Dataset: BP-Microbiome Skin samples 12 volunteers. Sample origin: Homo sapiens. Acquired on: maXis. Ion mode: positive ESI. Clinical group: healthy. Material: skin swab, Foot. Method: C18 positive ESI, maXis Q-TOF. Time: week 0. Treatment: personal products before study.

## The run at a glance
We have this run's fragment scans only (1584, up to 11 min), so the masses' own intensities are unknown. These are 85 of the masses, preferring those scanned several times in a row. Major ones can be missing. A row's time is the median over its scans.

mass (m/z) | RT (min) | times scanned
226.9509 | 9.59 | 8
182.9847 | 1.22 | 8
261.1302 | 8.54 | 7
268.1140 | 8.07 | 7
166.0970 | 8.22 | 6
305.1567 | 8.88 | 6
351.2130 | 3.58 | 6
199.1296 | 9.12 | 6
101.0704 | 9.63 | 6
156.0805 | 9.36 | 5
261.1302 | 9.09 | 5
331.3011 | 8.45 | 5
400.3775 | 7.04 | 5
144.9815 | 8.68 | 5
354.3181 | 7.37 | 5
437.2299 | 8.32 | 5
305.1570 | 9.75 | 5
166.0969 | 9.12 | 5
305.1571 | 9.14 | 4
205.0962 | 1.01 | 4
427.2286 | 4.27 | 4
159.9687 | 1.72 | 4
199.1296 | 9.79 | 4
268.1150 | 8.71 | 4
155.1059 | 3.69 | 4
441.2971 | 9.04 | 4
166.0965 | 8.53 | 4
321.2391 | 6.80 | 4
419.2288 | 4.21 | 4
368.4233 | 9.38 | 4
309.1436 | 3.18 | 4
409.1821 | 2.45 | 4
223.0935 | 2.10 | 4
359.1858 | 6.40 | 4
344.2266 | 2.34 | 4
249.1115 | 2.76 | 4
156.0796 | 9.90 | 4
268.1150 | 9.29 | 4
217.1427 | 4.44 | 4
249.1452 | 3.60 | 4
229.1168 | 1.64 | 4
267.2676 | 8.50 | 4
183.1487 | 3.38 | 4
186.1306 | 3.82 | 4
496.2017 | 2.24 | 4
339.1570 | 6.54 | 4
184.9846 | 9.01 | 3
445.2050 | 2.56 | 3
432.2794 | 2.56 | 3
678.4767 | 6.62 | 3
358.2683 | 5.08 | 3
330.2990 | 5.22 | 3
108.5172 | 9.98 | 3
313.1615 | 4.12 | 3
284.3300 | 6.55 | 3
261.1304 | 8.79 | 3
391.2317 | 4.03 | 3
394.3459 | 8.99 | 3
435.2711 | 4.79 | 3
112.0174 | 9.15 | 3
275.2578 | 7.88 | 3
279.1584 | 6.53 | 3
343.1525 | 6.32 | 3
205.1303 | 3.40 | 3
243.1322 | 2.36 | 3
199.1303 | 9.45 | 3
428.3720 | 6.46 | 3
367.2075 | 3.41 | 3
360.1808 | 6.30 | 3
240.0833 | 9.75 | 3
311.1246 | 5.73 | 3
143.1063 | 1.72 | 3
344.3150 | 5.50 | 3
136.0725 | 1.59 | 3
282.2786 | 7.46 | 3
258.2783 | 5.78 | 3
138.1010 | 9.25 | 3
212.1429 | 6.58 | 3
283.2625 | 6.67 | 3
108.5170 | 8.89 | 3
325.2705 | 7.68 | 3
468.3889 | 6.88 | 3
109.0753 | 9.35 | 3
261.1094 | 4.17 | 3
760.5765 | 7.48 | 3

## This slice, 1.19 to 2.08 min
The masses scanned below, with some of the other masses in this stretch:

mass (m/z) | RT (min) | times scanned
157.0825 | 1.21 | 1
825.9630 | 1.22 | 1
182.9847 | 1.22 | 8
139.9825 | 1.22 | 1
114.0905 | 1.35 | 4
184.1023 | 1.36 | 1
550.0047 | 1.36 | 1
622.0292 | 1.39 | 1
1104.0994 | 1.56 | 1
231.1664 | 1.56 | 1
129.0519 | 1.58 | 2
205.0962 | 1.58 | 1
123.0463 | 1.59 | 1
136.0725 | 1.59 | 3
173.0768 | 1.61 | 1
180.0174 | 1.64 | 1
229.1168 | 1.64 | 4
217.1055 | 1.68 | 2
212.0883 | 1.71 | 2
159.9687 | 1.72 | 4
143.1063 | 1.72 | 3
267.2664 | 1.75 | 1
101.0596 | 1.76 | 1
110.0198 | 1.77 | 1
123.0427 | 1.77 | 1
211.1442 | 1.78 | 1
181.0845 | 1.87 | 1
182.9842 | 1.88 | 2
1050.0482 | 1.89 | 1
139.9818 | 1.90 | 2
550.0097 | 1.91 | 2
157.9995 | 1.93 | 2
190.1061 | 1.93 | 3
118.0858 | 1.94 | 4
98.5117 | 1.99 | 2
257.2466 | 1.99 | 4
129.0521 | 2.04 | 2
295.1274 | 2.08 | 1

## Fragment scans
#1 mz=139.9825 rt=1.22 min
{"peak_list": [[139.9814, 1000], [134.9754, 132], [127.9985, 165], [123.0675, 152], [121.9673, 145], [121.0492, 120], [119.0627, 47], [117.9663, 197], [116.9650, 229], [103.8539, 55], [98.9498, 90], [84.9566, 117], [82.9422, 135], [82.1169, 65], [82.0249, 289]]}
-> Likely inorganic or metal-containing ion. A better scan would help confirm this.

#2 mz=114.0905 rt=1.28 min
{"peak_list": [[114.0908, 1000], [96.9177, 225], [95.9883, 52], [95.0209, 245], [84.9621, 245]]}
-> Tentative composition C6H12NO+. A better scan would help confirm this.

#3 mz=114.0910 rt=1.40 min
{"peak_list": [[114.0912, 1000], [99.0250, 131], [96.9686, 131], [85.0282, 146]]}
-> Tentative composition C6H12NO+.

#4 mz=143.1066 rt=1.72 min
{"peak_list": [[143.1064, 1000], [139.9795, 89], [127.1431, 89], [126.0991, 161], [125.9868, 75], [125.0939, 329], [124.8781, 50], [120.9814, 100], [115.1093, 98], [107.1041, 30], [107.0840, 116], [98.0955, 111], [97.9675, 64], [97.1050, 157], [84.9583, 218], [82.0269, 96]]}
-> Tentative composition C8H15O2+.

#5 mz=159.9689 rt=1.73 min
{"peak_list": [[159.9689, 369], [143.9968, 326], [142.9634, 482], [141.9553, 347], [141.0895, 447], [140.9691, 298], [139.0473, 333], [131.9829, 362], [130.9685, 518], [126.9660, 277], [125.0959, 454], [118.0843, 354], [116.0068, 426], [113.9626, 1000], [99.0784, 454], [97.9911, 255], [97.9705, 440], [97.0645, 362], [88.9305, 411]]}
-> Tentative composition C4H2NO4S+. A better scan would help confirm this. Some main peaks are unassigned, so the spectrum may be mixed.

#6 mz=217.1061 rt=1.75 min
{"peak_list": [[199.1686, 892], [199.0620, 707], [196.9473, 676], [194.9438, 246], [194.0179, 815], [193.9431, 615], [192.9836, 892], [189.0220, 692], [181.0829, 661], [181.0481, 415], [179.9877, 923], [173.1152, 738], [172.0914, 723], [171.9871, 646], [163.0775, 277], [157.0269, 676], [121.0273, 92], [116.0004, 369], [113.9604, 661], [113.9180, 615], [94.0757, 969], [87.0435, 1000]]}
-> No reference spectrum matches. Formula: undetermined. Losses from the precursor: CO2 to 173.1152. By mass alone: 87.0435 C4H7O2+.

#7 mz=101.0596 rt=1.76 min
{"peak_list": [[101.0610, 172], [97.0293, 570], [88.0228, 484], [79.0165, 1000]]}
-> Tentative composition C5H9O2+. This ion alone may not settle the call. Some main peaks are unassigned, so the spectrum may be mixed.

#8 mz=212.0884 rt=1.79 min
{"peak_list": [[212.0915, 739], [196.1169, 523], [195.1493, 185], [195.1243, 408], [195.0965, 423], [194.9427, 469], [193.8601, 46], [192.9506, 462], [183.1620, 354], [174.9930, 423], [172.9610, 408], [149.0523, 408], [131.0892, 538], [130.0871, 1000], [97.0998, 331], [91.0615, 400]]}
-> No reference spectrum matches. Formula: undetermined. By mass alone: 130.0871 C6H12NO2+, 97.0998 C7H13+.

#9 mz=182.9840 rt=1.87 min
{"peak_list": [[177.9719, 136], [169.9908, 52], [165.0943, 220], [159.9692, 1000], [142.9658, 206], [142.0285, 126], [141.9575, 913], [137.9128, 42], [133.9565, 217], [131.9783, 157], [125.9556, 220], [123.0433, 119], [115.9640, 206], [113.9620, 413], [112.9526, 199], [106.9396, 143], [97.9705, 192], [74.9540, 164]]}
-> Likely inorganic or metal-containing ion. A better scan would help confirm this.

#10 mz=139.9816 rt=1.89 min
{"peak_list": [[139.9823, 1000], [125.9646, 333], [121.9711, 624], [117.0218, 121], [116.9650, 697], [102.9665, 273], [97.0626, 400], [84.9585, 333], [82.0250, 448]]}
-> Likely inorganic or metal-containing ion. A better scan would help confirm this.

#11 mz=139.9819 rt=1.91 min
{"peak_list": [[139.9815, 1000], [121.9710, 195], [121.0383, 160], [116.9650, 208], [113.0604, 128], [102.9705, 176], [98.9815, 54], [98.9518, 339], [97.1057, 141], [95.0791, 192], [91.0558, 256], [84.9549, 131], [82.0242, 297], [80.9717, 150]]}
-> Likely inorganic or metal-containing ion. A better scan would help confirm this.

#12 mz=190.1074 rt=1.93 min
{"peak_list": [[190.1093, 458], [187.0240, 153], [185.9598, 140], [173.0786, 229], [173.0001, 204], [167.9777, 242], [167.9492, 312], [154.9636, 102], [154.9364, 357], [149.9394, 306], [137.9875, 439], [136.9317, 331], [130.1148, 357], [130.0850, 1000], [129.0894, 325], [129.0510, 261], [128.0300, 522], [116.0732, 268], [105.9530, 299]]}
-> Tentative composition C8H16NO4+. Some main peaks are unassigned, so the spectrum may be mixed.

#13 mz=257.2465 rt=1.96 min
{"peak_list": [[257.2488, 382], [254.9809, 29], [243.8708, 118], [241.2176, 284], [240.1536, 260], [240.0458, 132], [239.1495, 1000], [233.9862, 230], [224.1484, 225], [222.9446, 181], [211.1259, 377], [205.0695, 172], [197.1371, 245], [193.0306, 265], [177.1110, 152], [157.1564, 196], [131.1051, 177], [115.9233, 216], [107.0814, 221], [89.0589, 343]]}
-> Tentative composition C16H33O2+. A better scan would help confirm this. Some main peaks are unassigned, so the spectrum may be mixed.

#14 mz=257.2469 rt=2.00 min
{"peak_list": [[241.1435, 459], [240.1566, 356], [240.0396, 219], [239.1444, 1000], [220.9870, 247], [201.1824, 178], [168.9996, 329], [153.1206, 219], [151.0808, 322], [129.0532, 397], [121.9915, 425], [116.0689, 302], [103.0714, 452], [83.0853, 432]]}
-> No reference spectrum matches. Formula: undetermined. Losses from the precursor: C4H8 to 201.1824. By mass alone: 83.0853 C6H11+.

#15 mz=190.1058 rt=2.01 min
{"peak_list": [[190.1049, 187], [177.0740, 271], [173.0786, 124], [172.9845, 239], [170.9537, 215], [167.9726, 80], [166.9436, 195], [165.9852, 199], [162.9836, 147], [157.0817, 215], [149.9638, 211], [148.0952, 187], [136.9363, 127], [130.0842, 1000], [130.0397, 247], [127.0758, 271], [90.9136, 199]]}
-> Tentative composition C8H16NO4+. A better scan would help confirm this. Some main peaks are unassigned, so the spectrum may be mixed.

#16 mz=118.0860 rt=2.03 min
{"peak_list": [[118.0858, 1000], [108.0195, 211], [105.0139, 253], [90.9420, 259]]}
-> Tentative composition C5H12NO2+. A better scan would help confirm this.

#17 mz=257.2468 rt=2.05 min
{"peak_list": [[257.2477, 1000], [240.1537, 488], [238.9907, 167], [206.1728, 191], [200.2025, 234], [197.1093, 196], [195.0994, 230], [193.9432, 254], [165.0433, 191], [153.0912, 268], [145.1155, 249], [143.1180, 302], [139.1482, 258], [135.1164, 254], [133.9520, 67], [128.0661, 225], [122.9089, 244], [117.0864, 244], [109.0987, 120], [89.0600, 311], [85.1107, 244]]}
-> Tentative composition C16H33O2+. A better scan would help confirm this. Some main peaks are unassigned, so the spectrum may be mixed.

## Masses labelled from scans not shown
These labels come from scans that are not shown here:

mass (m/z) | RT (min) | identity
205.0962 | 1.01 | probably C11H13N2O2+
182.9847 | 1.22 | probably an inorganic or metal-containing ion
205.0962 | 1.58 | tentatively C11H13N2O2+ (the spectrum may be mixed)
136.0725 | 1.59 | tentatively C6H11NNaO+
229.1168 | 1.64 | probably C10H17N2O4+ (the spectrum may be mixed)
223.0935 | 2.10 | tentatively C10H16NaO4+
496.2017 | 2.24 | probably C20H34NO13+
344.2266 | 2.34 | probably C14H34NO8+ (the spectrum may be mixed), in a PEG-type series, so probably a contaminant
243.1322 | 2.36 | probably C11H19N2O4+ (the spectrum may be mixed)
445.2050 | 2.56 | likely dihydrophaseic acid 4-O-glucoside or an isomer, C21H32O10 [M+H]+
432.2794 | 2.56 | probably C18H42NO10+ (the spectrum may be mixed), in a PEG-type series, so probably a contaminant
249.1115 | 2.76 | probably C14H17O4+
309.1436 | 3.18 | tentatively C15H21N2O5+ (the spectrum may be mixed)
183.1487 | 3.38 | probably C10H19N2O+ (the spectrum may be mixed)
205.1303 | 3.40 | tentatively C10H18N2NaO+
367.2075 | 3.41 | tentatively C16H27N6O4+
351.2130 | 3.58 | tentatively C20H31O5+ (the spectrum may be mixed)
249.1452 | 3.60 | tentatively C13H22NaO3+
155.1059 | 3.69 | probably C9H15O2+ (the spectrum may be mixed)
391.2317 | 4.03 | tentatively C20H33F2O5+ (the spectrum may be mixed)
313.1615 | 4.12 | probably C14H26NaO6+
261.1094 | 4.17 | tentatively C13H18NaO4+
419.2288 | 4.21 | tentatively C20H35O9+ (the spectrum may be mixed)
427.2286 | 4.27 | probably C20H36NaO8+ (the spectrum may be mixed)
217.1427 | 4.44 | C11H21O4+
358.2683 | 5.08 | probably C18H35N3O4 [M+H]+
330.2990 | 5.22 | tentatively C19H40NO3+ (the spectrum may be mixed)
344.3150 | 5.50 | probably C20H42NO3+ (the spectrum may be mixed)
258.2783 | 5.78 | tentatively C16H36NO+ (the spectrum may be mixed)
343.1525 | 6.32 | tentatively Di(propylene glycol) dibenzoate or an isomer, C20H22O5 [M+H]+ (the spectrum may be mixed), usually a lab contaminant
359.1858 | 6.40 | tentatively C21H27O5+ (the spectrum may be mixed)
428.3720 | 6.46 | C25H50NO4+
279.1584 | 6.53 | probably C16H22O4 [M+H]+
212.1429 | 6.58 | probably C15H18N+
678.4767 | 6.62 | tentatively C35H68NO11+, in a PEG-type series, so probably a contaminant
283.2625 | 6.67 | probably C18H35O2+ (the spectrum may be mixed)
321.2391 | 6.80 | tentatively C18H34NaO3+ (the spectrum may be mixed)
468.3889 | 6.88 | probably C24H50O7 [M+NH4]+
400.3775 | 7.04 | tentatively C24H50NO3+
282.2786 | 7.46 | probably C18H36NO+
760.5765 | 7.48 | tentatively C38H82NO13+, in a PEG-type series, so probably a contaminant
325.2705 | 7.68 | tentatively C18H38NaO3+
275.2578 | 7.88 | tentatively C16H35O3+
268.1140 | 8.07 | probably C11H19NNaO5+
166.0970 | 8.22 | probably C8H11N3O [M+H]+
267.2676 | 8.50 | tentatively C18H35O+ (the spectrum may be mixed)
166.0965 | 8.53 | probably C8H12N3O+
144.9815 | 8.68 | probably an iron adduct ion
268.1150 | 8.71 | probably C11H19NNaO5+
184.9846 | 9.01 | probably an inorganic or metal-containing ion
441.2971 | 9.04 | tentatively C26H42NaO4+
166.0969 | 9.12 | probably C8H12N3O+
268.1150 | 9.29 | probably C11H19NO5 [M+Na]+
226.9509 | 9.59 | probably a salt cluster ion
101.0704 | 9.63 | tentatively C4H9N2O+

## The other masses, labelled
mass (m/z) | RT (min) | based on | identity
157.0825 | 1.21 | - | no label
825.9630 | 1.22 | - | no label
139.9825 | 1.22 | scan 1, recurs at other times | probably an inorganic or metal-containing ion (perhaps background, or a peak's tail)
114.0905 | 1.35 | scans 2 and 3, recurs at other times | tentatively C6H12NO+ (perhaps background, or a peak's tail)
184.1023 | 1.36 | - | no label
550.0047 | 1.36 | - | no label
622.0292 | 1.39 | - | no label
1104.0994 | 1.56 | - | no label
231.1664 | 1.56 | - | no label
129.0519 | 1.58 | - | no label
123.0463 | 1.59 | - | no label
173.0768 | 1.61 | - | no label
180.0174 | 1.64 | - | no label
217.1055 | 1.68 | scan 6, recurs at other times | no label (perhaps background, or a peak's tail)
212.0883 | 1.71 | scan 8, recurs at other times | no label (perhaps background, or a peak's tail)
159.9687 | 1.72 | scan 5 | tentatively C4H2NO4S+ (the spectrum may be mixed)
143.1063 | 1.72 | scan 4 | tentatively C8H15O2+
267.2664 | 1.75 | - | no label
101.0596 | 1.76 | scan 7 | tentatively C5H9O2+ (the spectrum may be mixed)
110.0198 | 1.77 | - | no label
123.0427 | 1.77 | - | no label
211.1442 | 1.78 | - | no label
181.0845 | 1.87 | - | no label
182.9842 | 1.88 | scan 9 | probably an inorganic or metal-containing ion
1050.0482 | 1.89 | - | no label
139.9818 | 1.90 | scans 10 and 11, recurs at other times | probably an inorganic or metal-containing ion (perhaps background, or a peak's tail)
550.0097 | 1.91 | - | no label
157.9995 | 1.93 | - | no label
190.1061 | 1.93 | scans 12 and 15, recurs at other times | tentatively C8H16NO4+ (the spectrum may be mixed) (perhaps background, or a peak's tail)
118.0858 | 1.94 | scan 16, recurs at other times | tentatively C5H12NO2+ (perhaps background, or a peak's tail)
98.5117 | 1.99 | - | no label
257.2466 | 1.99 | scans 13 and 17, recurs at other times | tentatively C16H33O2+ (the spectrum may be mixed) (perhaps background, or a peak's tail)
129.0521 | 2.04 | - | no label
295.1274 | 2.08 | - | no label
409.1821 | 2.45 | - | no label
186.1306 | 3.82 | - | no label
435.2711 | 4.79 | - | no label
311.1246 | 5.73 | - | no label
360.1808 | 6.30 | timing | probably [M+NH4]+ of the molecule that gives 343.1525 (tentatively Di(propylene glycol) dibenzoate or an isomer), usually a lab contaminant
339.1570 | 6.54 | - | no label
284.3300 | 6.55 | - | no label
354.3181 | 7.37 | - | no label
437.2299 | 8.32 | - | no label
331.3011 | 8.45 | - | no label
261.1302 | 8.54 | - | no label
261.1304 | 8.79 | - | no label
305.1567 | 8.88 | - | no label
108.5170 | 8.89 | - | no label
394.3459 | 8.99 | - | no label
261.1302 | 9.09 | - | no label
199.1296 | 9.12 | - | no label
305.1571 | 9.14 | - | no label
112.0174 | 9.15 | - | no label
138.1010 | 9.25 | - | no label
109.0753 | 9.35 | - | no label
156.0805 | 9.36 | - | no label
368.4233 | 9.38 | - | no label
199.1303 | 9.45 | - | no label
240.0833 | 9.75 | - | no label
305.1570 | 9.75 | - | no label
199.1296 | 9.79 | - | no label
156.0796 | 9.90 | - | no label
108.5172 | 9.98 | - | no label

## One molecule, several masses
- At 6.32 min, 2 masses probably come from one molecule, tentatively Di(propylene glycol) dibenzoate or an isomer (C20H22O5), usually a lab contaminant: 343.1525 [M+H]+ and 360.1808 [M+NH4]+.